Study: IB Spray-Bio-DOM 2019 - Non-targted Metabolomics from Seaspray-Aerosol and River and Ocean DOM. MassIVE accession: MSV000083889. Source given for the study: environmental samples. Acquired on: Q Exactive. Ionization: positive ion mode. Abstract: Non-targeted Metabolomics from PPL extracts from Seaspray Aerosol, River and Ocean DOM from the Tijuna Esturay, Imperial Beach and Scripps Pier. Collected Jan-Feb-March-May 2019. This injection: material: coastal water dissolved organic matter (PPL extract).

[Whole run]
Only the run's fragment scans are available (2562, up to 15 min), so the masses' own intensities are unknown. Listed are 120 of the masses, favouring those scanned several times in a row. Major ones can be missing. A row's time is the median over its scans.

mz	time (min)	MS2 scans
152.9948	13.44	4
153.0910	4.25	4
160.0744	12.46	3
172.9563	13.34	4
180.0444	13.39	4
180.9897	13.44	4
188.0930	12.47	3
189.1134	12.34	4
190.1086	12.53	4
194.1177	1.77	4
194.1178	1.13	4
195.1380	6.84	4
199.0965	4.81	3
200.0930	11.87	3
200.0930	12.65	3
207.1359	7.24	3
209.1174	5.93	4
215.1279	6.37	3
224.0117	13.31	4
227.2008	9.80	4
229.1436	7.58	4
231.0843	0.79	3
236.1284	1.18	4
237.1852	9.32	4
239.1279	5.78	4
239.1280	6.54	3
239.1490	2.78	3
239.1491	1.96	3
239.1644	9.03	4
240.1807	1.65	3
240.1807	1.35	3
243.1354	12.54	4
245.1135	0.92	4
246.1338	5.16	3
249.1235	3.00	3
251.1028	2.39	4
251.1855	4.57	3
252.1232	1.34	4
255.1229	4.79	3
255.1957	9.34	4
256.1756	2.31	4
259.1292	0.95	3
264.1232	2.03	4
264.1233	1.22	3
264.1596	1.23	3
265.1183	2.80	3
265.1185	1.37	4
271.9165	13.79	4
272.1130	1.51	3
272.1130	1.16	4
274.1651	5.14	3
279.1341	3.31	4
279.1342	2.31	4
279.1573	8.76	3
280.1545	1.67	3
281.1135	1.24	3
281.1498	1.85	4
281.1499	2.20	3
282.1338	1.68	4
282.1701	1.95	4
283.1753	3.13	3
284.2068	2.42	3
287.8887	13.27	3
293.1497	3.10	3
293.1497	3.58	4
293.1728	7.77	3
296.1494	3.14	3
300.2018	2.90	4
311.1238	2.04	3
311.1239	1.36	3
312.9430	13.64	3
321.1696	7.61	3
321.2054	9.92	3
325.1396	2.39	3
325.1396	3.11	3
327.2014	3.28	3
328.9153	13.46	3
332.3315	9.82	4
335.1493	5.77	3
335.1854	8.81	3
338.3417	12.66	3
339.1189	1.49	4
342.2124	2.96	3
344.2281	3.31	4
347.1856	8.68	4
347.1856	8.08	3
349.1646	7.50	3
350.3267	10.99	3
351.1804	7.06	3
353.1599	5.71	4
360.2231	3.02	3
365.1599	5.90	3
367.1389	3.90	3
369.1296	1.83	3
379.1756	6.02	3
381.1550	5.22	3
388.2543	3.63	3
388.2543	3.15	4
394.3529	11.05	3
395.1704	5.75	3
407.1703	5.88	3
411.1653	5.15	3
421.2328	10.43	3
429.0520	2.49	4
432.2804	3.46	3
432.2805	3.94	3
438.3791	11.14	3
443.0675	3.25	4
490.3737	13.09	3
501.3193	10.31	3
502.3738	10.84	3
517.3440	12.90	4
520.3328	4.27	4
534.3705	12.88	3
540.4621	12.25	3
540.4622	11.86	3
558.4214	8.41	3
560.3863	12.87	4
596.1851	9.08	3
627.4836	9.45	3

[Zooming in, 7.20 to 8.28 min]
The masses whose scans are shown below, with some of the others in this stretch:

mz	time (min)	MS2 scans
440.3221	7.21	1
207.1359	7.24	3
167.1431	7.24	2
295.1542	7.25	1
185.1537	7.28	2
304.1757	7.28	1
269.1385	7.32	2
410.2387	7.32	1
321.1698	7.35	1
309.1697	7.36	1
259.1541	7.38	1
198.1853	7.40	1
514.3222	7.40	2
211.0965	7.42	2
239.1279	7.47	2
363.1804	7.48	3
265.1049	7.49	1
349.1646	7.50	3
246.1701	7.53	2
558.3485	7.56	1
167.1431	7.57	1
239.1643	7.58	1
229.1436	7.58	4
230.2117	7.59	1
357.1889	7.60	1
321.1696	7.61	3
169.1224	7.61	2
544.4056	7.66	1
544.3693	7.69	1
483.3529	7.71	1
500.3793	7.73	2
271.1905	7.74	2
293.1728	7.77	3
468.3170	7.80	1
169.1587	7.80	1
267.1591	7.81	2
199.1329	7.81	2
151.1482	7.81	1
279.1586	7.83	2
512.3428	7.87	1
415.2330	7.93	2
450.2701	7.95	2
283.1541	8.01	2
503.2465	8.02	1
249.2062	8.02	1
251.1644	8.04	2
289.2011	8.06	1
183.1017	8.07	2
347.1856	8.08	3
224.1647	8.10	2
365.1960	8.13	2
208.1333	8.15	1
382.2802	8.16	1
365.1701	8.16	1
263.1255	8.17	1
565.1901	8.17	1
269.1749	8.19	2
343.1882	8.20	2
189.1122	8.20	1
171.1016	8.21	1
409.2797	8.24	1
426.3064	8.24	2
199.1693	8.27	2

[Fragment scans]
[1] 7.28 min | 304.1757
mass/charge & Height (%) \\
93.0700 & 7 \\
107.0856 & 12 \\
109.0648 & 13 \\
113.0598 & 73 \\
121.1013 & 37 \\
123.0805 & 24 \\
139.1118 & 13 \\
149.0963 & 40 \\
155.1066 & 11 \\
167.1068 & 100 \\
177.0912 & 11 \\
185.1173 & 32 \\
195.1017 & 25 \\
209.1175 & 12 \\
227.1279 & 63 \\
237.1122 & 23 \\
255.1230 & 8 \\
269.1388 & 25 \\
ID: Likely formula C14H22O6 ([M+NH4]+, ion C14H26NO6+).
Fragment ions:
  m/z 93.0700 C7H9+
  m/z 107.0856 C8H11+
  m/z 109.0648 C7H9O+
  m/z 113.0598 C6H9O2+
  m/z 121.1013 C9H13+
  m/z 123.0805 C8H11O+
  m/z 139.1118 C9H15O+
  m/z 149.0963 C10H13O+
  m/z 155.1066 C9H15O2+
  m/z 167.1068 C10H15O2+
  m/z 177.0912 C11H13O2+
  m/z 185.1173 C10H17O3+
  m/z 195.1017 C11H15O3+
  m/z 209.1175 C12H17O3+
  m/z 227.1279 C12H19O4+ (C2H7NO2 lost)
  m/z 237.1122 C13H17O4+
  m/z 255.1230 C13H19O5+
  m/z 269.1388 C14H21O5+ (H2O + NH3 lost)

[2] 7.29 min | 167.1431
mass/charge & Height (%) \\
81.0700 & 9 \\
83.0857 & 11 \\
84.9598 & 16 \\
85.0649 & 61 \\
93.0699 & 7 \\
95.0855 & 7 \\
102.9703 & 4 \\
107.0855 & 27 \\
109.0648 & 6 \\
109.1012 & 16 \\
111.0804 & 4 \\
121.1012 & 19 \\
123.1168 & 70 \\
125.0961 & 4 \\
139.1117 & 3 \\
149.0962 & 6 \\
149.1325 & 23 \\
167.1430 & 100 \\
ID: Composition C11H19O+; not identified further.
Fragment ions:
  m/z 81.0700 C6H9+ (C5H10O lost)
  m/z 83.0857 C6H11+ (C5H8O lost)
  m/z 85.0649 C5H9O+ (C6H10 lost)
  m/z 93.0699 C7H9+ (C4H10O lost)
  m/z 95.0855 C7H11+ (C4H8O lost)
  m/z 107.0855 C8H11+ (C3H8O lost)
  m/z 109.0648 C7H9O+ (C4H10 lost)
  m/z 109.1012 C8H13+ (C3H6O lost)
  m/z 111.0804 C7H11O+ (C4H8 lost)
  m/z 121.1012 C9H13+ (C2H6O lost)
  m/z 123.1168 C9H15+ (C2H4O lost)
  m/z 125.0961 C8H13O+ (C3H6 lost)
  m/z 139.1117 C9H15O+ (C2H4 lost)
  m/z 149.1325 C11H17+ (H2O lost)
  m/z 167.1430 precursor

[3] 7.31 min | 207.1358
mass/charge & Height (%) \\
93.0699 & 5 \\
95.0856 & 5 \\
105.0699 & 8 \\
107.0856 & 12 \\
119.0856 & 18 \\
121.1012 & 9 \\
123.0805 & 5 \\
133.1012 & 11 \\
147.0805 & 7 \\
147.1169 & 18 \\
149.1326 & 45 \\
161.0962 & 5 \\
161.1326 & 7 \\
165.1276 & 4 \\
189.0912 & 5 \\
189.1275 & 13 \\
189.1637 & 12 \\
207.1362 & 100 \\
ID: Composition C11H20NaO2+; not identified further. Another ion of the same compound would help confirm this.
Fragment ions:
  m/z 93.0699 C7H9+
  m/z 95.0856 C7H11+
  m/z 105.0699 C8H9+
  m/z 107.0856 C8H11+
  m/z 119.0856 C9H11+
  m/z 121.1012 C9H13+
  m/z 123.0805 C8H11O+
  m/z 133.1012 C10H13+
  m/z 147.1169 C11H15+
  m/z 149.1326 C11H17+
  m/z 165.1276 C11H17O+
  m/z 207.1362 precursor

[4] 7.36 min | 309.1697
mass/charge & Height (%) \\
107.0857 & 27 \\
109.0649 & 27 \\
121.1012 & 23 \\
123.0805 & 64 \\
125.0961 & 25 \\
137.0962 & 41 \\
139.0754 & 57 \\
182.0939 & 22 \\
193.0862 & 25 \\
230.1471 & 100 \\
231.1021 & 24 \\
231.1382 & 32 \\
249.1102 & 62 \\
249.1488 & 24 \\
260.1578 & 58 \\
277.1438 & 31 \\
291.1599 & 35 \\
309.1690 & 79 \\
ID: Tentative composition C17H25O5+.
Fragment ions:
  m/z 107.0857 C8H11+
  m/z 109.0649 C7H9O+
  m/z 121.1012 C9H13+
  m/z 123.0805 C8H11O+
  m/z 125.0961 C8H13O+
  m/z 137.0962 C9H13O+
  m/z 139.0754 C8H11O2+
  m/z 182.0939 C10H14O3+•
  m/z 193.0862 C11H13O3+
  m/z 231.1021 C14H15O3+
  m/z 231.1382 C15H19O2+ (C2H6O3 lost)
  m/z 249.1488 C15H21O3+ (C2H4O2 lost)
  m/z 277.1438 C16H21O4+ (CH4O lost)
  m/z 291.1599 C17H23O4+ (H2O lost)
  m/z 309.1690 precursor

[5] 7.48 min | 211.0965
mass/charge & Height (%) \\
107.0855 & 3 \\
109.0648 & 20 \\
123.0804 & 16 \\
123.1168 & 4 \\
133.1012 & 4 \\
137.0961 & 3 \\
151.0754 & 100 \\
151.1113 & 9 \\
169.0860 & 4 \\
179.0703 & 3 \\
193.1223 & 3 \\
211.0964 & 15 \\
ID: Likely formula C11H14O4 ([M+H]+, ion C11H15O4+).
Fragment ions:
  m/z 109.0648 C7H9O+
  m/z 123.0804 C8H11O+ (C3H4O3 lost)
  m/z 123.1168 C9H15+ (C2O4 lost)
  m/z 151.0754 C9H11O2+ (C2H4O2 lost)
  m/z 211.0964 precursor

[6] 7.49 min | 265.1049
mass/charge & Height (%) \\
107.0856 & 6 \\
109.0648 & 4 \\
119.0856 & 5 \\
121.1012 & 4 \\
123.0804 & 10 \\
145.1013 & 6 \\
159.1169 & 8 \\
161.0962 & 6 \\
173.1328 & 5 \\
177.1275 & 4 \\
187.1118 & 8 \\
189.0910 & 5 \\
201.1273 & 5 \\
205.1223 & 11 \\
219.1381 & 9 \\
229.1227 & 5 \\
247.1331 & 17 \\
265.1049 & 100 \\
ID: Likely formula C12H18O5 ([M+Na]+, ion C12H18NaO5+).
Fragment ions:
  m/z 107.0856 C8H11+
  m/z 109.0648 C7H9O+
  m/z 119.0856 C9H11+
  m/z 121.1012 C9H13+
  m/z 123.0804 C8H11O+
  m/z 145.1013 C11H13+
  m/z 161.0962 C11H13O+
  m/z 189.0910 C12H13O2+
  m/z 265.1049 precursor

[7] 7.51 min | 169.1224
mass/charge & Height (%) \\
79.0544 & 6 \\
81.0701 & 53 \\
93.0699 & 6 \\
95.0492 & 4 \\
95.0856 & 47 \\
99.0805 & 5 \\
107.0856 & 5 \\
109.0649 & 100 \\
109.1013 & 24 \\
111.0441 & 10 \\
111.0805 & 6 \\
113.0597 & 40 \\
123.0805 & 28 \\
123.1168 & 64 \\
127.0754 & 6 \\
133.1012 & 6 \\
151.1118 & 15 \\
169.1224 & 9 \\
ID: Composition C10H17O2+; not identified further.
Fragment ions:
  m/z 79.0544 C6H7+ (C4H10O2 lost)
  m/z 81.0701 C6H9+ (C4H8O2 lost)
  m/z 93.0699 C7H9+ (C3H8O2 lost)
  m/z 95.0856 C7H11+ (C3H6O2 lost)
  m/z 99.0805 C6H11O+ (C4H6O lost)
  m/z 107.0856 C8H11+ (C2H6O2 lost)
  m/z 109.0649 C7H9O+ (C3H8O lost)
  m/z 109.1013 C8H13+ (C2H4O2 lost)
  m/z 111.0441 C6H7O2+ (C4H10 lost)
  m/z 111.0805 C7H11O+ (C3H6O lost)
  m/z 113.0597 C6H9O2+ (C4H8 lost)
  m/z 123.0805 C8H11O+ (C2H6O lost)
  m/z 123.1168 C9H15+ (CH2O2 lost)
  m/z 127.0754 C7H11O2+ (C3H6 lost)
  m/z 133.1012 C10H13+ (2 H2O lost)
  m/z 151.1118 C10H15O+ (H2O lost)
  m/z 169.1224 precursor

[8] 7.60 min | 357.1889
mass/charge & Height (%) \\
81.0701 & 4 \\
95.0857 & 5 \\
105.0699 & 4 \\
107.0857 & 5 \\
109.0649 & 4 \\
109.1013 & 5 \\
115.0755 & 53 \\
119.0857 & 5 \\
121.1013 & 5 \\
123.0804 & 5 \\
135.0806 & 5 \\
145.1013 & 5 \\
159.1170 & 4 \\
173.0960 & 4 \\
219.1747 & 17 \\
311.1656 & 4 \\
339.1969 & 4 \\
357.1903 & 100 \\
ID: Tentative composition C16H30NaO7+. Another ion of the same compound would help confirm this.
Fragment ions:
  m/z 81.0701 C6H9+
  m/z 95.0857 C7H11+
  m/z 105.0699 C8H9+
  m/z 107.0857 C8H11+
  m/z 109.0649 C7H9O+
  m/z 109.1013 C8H13+
  m/z 115.0755 C6H11O2+
  m/z 119.0857 C9H11+
  m/z 121.1013 C9H13+
  m/z 123.0804 C8H11O+
  m/z 135.0806 C9H11O+
  m/z 145.1013 C11H13+
  m/z 159.1170 C12H15+
  m/z 173.0960 C12H13O+
  m/z 219.1747 C15H23O+
  m/z 357.1903 precursor

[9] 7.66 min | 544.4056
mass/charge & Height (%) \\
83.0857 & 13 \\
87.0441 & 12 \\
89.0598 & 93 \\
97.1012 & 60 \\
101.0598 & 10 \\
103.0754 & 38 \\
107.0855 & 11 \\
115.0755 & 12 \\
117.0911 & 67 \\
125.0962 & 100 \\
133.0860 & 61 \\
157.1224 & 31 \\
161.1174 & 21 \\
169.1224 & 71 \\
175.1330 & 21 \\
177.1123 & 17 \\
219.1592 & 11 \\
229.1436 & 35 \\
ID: Likely formula C26H54O10 ([M+NH4]+, ion C26H58NO10+).
Structure candidates for C26H54O10 [M+NH4]+, most likely first:
  OCCCCCCCCCCOCCOCCOCCOCCOCCOCCOCCOCCO (in silico) (0.10)
  CCCCCCCCC(O)COCCOCCOCCOCCOCCOCCOCCOCCO (0.04)
  none of these (0.86)
Fragment ions:
  m/z 83.0857 C6H11+
  m/z 87.0441 C4H7O2+
  m/z 89.0598 C4H9O2+
  m/z 97.1012 C7H13+
  m/z 101.0598 C5H9O2+
  m/z 103.0754 C5H11O2+
  m/z 107.0855 C8H11+
  m/z 115.0755 C6H11O2+
  m/z 117.0911 C6H13O2+
  m/z 125.0962 C8H13O+
  m/z 133.0860 C6H13O3+
  m/z 157.1224 C9H17O2+
  m/z 161.1174 C8H17O3+
  m/z 169.1224 C10H17O2+
  m/z 175.1330 C9H19O3+
  m/z 177.1123 C8H17O4+
  m/z 219.1592 C11H23O4+
  m/z 229.1436 C12H21O4+

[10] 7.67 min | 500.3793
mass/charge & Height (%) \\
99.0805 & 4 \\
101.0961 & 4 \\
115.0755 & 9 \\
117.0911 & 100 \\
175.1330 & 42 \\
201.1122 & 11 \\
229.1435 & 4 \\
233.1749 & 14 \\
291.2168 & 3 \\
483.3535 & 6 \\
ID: Likely PPG (8), CC(O)COC(C)COC(C)COC(C)COC(C)COC(C)COC(C)COC(C)CO (C24H50O9, [M+NH4]+).
Structure candidates for C24H50O9 [M+NH4]+, most likely first:
  PPG (8), CC(O)COC(C)COC(C)COC(C)COC(C)COC(C)COC(C)COC(C)CO (0.76)
  OCCCOCCCOCCCOCCCOCCCOCCCOCCCOCCCO (0.05)
  CC(O)COC(C)COC(C)COC(C)COCC(C)OCC(C)OCC(C)OCC(C)O (0.04)
  none of these (0.15)
Fragment ions:
  m/z 99.0805 C6H11O+
  m/z 115.0755 C6H11O2+
  m/z 117.0911 C6H13O2+
  m/z 175.1330 C9H19O3+
  m/z 201.1122 C10H17O4+
  m/z 233.1749 C12H25O4+
  m/z 483.3535 C24H51O9+ (NH3 lost)

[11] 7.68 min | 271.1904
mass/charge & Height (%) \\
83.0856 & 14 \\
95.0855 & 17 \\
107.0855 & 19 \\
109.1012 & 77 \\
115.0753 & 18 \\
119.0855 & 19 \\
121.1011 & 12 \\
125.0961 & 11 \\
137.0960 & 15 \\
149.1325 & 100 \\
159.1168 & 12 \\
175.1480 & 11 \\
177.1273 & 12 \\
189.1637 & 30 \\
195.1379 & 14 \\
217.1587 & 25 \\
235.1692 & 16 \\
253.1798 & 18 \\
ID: Composition C15H27O4+; not identified further.
Fragment ions:
  m/z 83.0856 C6H11+
  m/z 95.0855 C7H11+
  m/z 107.0855 C8H11+
  m/z 109.1012 C8H13+
  m/z 115.0753 C6H11O2+
  m/z 119.0855 C9H11+
  m/z 121.1011 C9H13+
  m/z 125.0961 C8H13O+
  m/z 137.0960 C9H13O+
  m/z 149.1325 C11H17+
  m/z 159.1168 C12H15+
  m/z 175.1480 C13H19+
  m/z 177.1273 C12H17O+
  m/z 189.1637 C14H21+
  m/z 195.1379 C12H19O2+ (C3H8O2 lost)
  m/z 217.1587 C15H21O+ (3 H2O lost)
  m/z 235.1692 C15H23O2+ (2 H2O lost)
  m/z 253.1798 C15H25O3+ (H2O lost)

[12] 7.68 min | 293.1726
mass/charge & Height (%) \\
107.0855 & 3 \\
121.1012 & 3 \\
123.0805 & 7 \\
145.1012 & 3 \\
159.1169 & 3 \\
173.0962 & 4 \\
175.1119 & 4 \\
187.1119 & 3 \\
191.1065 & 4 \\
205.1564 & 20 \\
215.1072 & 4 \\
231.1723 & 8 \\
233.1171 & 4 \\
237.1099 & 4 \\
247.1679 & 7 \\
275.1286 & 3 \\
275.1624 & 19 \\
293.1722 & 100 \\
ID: Likely formula C15H26O4 ([M+Na]+, ion C15H26NaO4+).
Fragment ions:
  m/z 107.0855 C8H11+
  m/z 121.1012 C9H13+
  m/z 123.0805 C8H11O+
  m/z 145.1012 C11H13+
  m/z 159.1169 C12H15+
  m/z 173.0962 C12H13O+
  m/z 175.1119 C12H15O+
  m/z 187.1119 C13H15O+
  m/z 191.1065 C12H15O2+
  m/z 205.1564 C12H22NaO+ (C3H4O3 lost)
  m/z 231.1723 C14H24NaO+ (CH2O3 lost)
  m/z 237.1099 C11H18NaO4+ (C4H8 lost)
  m/z 247.1679 C14H24NaO2+ (CH2O2 lost)
  m/z 275.1624 C15H24NaO3+ (H2O lost)
  m/z 293.1722 precursor

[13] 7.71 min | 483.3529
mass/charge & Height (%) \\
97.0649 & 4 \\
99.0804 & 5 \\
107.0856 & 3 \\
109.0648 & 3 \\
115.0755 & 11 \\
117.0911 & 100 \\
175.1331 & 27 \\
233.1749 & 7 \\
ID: Appears at about the same time as scan 10, and together they fit one molecule, C24H50O9, as [M+NH4]+ there and [M+H]+ here. Likely PPG (8), CC(O)COC(C)COC(C)COC(C)COC(C)COC(C)COC(C)COC(C)CO or a close isomer (C24H50O9, [M+H]+). Likely class: Organooxygen compounds.
Structure candidates for C24H50O9 [M+H]+, most likely first:
  PPG (8), CC(O)COC(C)COC(C)COC(C)COC(C)COC(C)COC(C)COC(C)CO (0.32)
  CC(O)COC(C)COC(C)COC(C)COCC(C)OCC(C)OCC(C)OCC(C)O (0.06)
  none of these (0.62)
Fragment ions:
  m/z 97.0649 C6H9O+
  m/z 99.0804 C6H11O+
  m/z 115.0755 C6H11O2+
  m/z 117.0911 C6H13O2+
  m/z 175.1331 C9H19O3+
  m/z 233.1749 C12H25O4+

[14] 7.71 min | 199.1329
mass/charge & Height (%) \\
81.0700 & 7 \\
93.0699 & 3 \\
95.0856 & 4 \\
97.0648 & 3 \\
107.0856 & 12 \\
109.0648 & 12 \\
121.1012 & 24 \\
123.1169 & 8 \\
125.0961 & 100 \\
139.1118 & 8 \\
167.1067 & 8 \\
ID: Likely formula C11H18O3 ([M+H]+, ion C11H19O3+).
Fragment ions:
  m/z 81.0700 C6H9+
  m/z 107.0856 C8H11+ (C3H8O3 lost)
  m/z 109.0648 C7H9O+ (C4H10O2 lost)
  m/z 121.1012 C9H13+ (C2H6O3 lost)
  m/z 123.1169 C9H15+ (C2H4O3 lost)
  m/z 125.0961 C8H13O+ (C3H6O2 lost)
  m/z 139.1118 C9H15O+ (C2H4O2 lost)
  m/z 167.1067 C10H15O2+ (CH4O lost)

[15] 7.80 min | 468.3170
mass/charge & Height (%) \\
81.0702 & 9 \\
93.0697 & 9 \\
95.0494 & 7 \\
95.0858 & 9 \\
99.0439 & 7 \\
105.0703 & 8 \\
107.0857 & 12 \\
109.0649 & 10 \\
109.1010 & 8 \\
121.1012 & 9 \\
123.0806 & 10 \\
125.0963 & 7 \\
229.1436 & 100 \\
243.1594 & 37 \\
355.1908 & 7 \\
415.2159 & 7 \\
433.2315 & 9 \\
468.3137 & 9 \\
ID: Likely formula C22H42O9 ([M+NH4]+, ion C22H46NO9+).
Fragment ions:
  m/z 81.0702 C6H9+
  m/z 93.0697 C7H9+
  m/z 95.0494 C6H7O+
  m/z 95.0858 C7H11+
  m/z 99.0439 C5H7O2+
  m/z 105.0703 C8H9+
  m/z 107.0857 C8H11+
  m/z 109.0649 C7H9O+
  m/z 109.1010 C8H13+
  m/z 121.1012 C9H13+
  m/z 123.0806 C8H11O+
  m/z 125.0963 C8H13O+
  m/z 229.1436 C12H21O4+
  m/z 243.1594 C13H23O4+
  m/z 468.3137 precursor

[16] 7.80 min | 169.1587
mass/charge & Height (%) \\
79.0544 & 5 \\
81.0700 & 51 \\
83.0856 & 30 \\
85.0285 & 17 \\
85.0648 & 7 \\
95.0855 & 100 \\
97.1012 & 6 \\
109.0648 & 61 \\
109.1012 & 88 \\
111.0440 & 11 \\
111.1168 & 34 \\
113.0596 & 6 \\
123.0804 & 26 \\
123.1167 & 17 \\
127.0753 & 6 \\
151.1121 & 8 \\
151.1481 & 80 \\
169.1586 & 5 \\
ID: Likely formula C11H20O ([M+H]+, ion C11H21O+).
Structure candidates for C11H20O [M+H]+, most likely first:
  4,8-Dimethylnona-3,7-dien-2-ol, CC(C)=CCCC(C)=CC(C)O (0.09)
  5,7-dimethylnon-5-en-2-one, CCC(C)C=C(C)CCC(C)=O (0.07)
  6,8-dimethylnon-5-en-2-one, CC(=O)CCC=C(C)CC(C)C (0.06)
  5-methyldec-5-en-2-one, CCCCC=C(C)CCC(C)=O (0.06)
  none of these (0.72)
Fragment ions:
  m/z 79.0544 C6H7+
  m/z 81.0700 C6H9+ (C5H12O lost)
  m/z 83.0856 C6H11+ (C5H10O lost)
  m/z 85.0648 C5H9O+ (C6H12 lost)
  m/z 95.0855 C7H11+ (C4H10O lost)
  m/z 97.1012 C7H13+ (C4H8O lost)
  m/z 109.1012 C8H13+ (C3H8O lost)
  m/z 111.1168 C8H15+ (C3H6O lost)
  m/z 123.1167 C9H15+ (C2H6O lost)
  m/z 151.1481 C11H19+ (H2O lost)
  m/z 169.1586 precursor

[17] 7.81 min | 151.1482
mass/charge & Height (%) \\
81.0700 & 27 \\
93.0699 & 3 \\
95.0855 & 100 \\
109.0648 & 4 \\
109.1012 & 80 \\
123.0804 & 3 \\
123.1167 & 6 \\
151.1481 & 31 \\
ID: Elutes with scan 16, and together they fit one molecule, C11H20O, as [M+H]+ there and [M+H-H2O]+ here. So this ion is probably C11H19+.
Fragment ions:
  m/z 81.0700 C6H9+ (C5H10 lost)
  m/z 95.0855 C7H11+ (C4H8 lost)
  m/z 109.1012 C8H13+ (C3H6 lost)
  m/z 123.1167 C9H15+ (C2H4 lost)
  m/z 151.1481 precursor

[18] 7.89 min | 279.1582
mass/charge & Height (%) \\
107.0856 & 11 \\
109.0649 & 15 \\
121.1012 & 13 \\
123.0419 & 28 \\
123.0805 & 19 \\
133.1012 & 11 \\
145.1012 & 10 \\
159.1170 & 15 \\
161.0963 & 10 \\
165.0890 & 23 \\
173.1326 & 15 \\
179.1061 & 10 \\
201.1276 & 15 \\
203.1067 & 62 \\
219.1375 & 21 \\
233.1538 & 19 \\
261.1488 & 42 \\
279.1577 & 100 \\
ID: Mass differences fit H2O to 261.1488, CH2O2 to 233.1538, C2H4O2 to 219.1375, C6H10O4 to 133.1012. Low-mass fragments fit 173.1326 C13H17+, 159.1170 C12H15+, 145.1012 C11H13+, 133.1012 C10H13+, 123.0805 C8H11O+, 121.1012 C9H13+, 109.0649 C7H9O+, 107.0856 C8H11+.

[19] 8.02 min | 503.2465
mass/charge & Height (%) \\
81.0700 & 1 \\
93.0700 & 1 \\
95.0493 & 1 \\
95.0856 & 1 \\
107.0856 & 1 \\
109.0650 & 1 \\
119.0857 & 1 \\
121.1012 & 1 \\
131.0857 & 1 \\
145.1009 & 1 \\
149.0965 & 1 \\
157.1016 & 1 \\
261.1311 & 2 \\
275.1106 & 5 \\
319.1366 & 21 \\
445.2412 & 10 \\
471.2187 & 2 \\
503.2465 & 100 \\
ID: Tentative composition C22H40NaO11+.
Fragment ions:
  m/z 81.0700 C6H9+
  m/z 93.0700 C7H9+
  m/z 95.0493 C6H7O+
  m/z 95.0856 C7H11+
  m/z 107.0856 C8H11+
  m/z 109.0650 C7H9O+
  m/z 119.0857 C9H11+
  m/z 121.1012 C9H13+
  m/z 131.0857 C10H11+
  m/z 145.1009 C11H13+
  m/z 149.0965 C10H13O+
  m/z 157.1016 C12H13+
  m/z 261.1311 C10H22NaO6+
  m/z 275.1106 C10H20NaO7+
  m/z 319.1366 C12H24NaO8+
  m/z 445.2412 C20H38NaO9+ (C2H2O2 lost)
  m/z 503.2465 precursor

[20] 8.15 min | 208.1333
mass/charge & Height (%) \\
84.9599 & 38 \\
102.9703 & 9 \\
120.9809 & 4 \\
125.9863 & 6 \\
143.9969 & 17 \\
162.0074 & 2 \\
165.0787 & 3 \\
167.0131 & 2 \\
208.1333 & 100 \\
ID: Tentative composition C12H18NO2+. Another ion of the same compound would help confirm this.

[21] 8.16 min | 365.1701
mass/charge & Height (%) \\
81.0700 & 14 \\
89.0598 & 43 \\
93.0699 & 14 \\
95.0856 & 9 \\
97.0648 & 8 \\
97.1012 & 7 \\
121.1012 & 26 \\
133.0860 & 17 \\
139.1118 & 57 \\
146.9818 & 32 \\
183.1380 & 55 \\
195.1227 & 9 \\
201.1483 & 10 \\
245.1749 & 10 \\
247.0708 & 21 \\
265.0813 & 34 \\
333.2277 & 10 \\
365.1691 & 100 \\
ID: Likely formula C14H31O7P ([M+Na]+, ion C14H31NaO7P+). A better scan would help confirm this.
Structure candidates for C14H31O7P [M+Na]+, most likely first:
  bis(2-butoxyethyl) 2-hydroxyethyl phosphate, CCCCOCCOP(=O)(OCCO)OCCOCCCC (0.15)
  none of these (0.85)
Fragment ions:
  m/z 81.0700 C6H9+
  m/z 89.0598 C4H9O2+
  m/z 93.0699 C7H9+
  m/z 95.0856 C7H11+
  m/z 97.0648 C6H9O+
  m/z 97.1012 C7H13+
  m/z 121.1012 C9H13+
  m/z 133.0860 C6H13O3+
  m/z 139.1118 C9H15O+
  m/z 146.9818 C2H5NaO4P+
  m/z 183.1380 C11H19O2+
  m/z 201.1483 C11H21O3+
  m/z 245.1749 C13H25O4+
  m/z 247.0708 C8H17NaO5P+
  m/z 265.0813 C8H19NaO6P+
  m/z 365.1691 precursor

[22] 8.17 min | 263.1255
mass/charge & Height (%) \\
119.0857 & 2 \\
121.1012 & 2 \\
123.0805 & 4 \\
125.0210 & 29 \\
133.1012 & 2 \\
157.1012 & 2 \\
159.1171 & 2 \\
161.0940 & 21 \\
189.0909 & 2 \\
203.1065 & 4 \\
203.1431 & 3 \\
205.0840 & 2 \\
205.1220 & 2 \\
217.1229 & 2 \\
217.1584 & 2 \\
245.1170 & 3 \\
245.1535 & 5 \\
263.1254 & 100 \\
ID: Likely formula C13H20O4 ([M+Na]+, ion C13H20NaO4+).
Fragment ions:
  m/z 119.0857 C9H11+
  m/z 121.1012 C9H13+
  m/z 123.0805 C8H11O+
  m/z 125.0210 C4H6NaO3+
  m/z 133.1012 C10H13+
  m/z 157.1012 C12H13+
  m/z 159.1171 C12H15+
  m/z 161.0940 C9H14NaO+
  m/z 189.0909 C12H13O2+
  m/z 203.1065 C13H15O2+
  m/z 205.0840 C10H14NaO3+ (C3H6O lost)
  m/z 205.1220 C13H17O2+
  m/z 263.1254 precursor

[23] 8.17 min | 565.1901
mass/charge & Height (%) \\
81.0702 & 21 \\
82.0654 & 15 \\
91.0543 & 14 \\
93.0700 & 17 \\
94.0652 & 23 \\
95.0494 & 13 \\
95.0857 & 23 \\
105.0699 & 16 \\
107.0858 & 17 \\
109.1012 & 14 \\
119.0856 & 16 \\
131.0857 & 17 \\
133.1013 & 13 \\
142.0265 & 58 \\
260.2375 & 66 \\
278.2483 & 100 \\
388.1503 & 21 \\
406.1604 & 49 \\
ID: Low-mass fragments fit 133.1013 C10H13+, 131.0857 C10H11+, 119.0856 C9H11+, 109.1012 C8H13+, 107.0858 C8H11+, 105.0699 C8H9+, 95.0857 C7H11+, 95.0494 C6H7O+, 94.0652 C6H8N+, 93.0700 C7H9+, 91.0543 C7H7+, 82.0654 C5H8N+, 81.0702 C6H9+.

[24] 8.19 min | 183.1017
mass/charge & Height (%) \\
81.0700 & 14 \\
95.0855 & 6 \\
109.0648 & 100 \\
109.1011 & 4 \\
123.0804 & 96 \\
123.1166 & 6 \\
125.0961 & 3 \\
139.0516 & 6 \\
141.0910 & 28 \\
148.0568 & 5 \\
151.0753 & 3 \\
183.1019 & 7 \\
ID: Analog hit: 2-Methyl-5-(prop-1-en-2-yl)cyclohex-3-enone | C=C(C)C1C=CC(C)C(=O)C1 | [M+H]+ | delta +31.9898 | +O2. So [M+H]+ of C10H14O3. Most simply two more oxygens, position undetermined. The scaffold is a hypothesis.
Fragment ions:
  m/z 81.0700 C6H9+
  m/z 95.0855 C7H11+ (C3H4O3 lost)
  m/z 109.0648 C7H9O+ (C3H6O2 lost)
  m/z 109.1011 C8H13+ (C2H2O3 lost)
  m/z 123.0804 C8H11O+ (C2H4O2 lost)
  m/z 141.0910 C8H13O2+ (C2H2O lost)
  m/z 183.1019 precursor

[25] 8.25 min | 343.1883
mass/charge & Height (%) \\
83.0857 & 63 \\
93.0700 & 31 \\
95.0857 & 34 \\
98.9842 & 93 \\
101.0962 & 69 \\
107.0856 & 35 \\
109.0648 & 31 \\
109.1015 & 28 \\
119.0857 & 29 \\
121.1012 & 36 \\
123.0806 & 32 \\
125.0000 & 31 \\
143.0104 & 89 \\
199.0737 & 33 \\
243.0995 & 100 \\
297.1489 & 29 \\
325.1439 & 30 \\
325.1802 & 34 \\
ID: Comes out with scan 21, and together they fit one molecule, C14H31O7P, as [M+Na]+ there and [M+H]+ here. [M+H]+ of C14H31O7P; a weak lead is bis(2-butoxyethyl) 2-hydroxyethyl phosphate, CCCCOCCOP(=O)(OCCO)OCCOCCCC or something close to it.
Structure candidates for C14H31O7P [M+H]+, most likely first:
  bis(2-butoxyethyl) 2-hydroxyethyl phosphate, CCCCOCCOP(=O)(OCCO)OCCOCCCC (0.23)
  none of these (0.77)
Fragment ions:
  m/z 83.0857 C6H11+
  m/z 93.0700 C7H9+
  m/z 95.0857 C7H11+
  m/z 98.9842 H4O4P+
  m/z 101.0962 C6H13O+
  m/z 107.0856 C8H11+
  m/z 109.0648 C7H9O+
  m/z 109.1015 C8H13+
  m/z 119.0857 C9H11+
  m/z 121.1012 C9H13+
  m/z 123.0806 C8H11O+
  m/z 125.0000 C2H6O4P+
  m/z 143.0104 C2H8O5P+
  m/z 199.0737 C6H16O5P+
  m/z 243.0995 C8H20O6P+

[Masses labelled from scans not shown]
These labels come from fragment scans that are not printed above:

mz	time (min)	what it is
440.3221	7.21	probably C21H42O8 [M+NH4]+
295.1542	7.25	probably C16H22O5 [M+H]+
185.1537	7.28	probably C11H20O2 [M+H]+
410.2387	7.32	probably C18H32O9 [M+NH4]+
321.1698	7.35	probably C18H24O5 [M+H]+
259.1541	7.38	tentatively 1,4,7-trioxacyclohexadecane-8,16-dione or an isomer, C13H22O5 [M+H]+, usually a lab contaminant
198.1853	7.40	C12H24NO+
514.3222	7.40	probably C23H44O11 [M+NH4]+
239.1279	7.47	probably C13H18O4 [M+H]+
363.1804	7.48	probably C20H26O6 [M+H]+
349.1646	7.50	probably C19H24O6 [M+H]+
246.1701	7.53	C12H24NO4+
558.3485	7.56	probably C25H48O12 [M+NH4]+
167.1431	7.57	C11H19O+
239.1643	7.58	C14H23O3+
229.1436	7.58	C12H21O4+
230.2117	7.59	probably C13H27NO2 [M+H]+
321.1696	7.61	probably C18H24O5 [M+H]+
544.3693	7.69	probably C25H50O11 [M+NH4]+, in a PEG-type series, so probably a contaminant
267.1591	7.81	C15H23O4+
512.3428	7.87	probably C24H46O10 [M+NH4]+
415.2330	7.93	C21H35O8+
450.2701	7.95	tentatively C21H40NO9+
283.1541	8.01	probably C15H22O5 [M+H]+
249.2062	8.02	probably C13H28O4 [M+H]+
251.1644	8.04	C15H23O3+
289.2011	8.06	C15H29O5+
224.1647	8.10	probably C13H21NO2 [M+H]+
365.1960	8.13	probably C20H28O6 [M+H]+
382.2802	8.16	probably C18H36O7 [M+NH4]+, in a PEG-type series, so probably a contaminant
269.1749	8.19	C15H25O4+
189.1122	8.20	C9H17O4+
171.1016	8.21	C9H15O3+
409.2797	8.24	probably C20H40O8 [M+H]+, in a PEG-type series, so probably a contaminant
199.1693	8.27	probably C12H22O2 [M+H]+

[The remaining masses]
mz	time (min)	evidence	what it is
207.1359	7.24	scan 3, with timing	probably [M+Na]+ of the molecule that gives 185.1537 (C11H20O2)
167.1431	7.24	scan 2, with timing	probably [M+H-H2O]+ of the molecule that gives 185.1537 (C11H20O2)
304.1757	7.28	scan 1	probably C14H22O6 [M+NH4]+
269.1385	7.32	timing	probably [M+H-H2O]+ of the molecule that gives 304.1757 (C14H22O6)
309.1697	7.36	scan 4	tentatively C17H25O5+
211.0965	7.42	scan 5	probably C11H14O4 [M+H]+
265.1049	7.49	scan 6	probably C12H18O5 [M+Na]+
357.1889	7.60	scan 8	tentatively C16H30NaO7+
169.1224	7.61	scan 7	C10H17O2+
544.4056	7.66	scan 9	probably C26H54O10 [M+NH4]+
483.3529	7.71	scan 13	likely PPG (8) or an isomer, C24H50O9 [M+H]+, usually a lab contaminant
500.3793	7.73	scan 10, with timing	probably [M+NH4]+ of the molecule that gives 483.3529 (likely PPG (8) or an isomer), usually a lab contaminant
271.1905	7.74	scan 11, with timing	probably [M+H]+ of the molecule that gives 293.1728 (C15H26O4)
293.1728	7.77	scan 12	probably C15H26O4 [M+Na]+
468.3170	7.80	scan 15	probably C22H42O9 [M+NH4]+
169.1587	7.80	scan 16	probably C11H20O [M+H]+
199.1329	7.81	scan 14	probably C11H18O3 [M+H]+
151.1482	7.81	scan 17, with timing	probably [M+H-H2O]+ of the molecule that gives 169.1587 (C11H20O)
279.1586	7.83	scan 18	unknown
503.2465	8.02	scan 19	tentatively C22H40NaO11+
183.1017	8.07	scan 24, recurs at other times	probably C10H14O3 [M+H]+ (perhaps background, or a peak's tail)
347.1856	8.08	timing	probably [M+H-H2O]+ of the molecule that gives 365.1960 (C20H28O6)
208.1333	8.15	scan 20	tentatively C12H18NO2+
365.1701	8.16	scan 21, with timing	probably [M+Na]+ of the molecule that gives 343.1882 (tentatively bis(2-butoxyethyl) 2-hydroxyethyl phosphate or an isomer), usually a lab contaminant
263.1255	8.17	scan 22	probably C13H20O4 [M+Na]+
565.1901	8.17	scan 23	unknown
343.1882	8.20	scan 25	tentatively bis(2-butoxyethyl) 2-hydroxyethyl phosphate or an isomer, C14H31O7P [M+H]+, usually a lab contaminant
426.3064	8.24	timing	probably [M+NH4]+ of the molecule that gives 409.2797 (C20H40O8), in a PEG-type series, so probably a contaminant

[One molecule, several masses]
- At 7.28 min, 3 masses probably come from one molecule, C11H20O2: 185.1537 [M+H]+, 207.1359 [M+Na]+ and 167.1431 [M+H-H2O]+.
- At 7.28 min, 2 masses probably come from one molecule, C14H22O6: 304.1757 [M+NH4]+ and 269.1385 [M+H-H2O]+.
- At 7.71 min, 2 masses probably come from one molecule, likely PPG (8) or an isomer (C24H50O9), usually a lab contaminant: 483.3529 [M+H]+ and 500.3793 [M+NH4]+.
- At 7.77 min, 2 masses probably come from one molecule, C15H26O4: 293.1728 [M+Na]+ and 271.1905 [M+H]+.
- At 7.80 min, 2 masses probably come from one molecule, C11H20O: 169.1587 [M+H]+ and 151.1482 [M+H-H2O]+.
- At 8.13 min, 2 masses probably come from one molecule, C20H28O6: 365.1960 [M+H]+ and 347.1856 [M+H-H2O]+.
- At 8.20 min, 2 masses probably come from one molecule, tentatively bis(2-butoxyethyl) 2-hydroxyethyl phosphate or an isomer (C14H31O7P), usually a lab contaminant: 343.1882 [M+H]+ and 365.1701 [M+Na]+.
- At 8.24 min, 2 masses probably come from one molecule, C20H40O8, in a PEG-type series, so probably a contaminant: 409.2797 [M+H]+ and 426.3064 [M+NH4]+.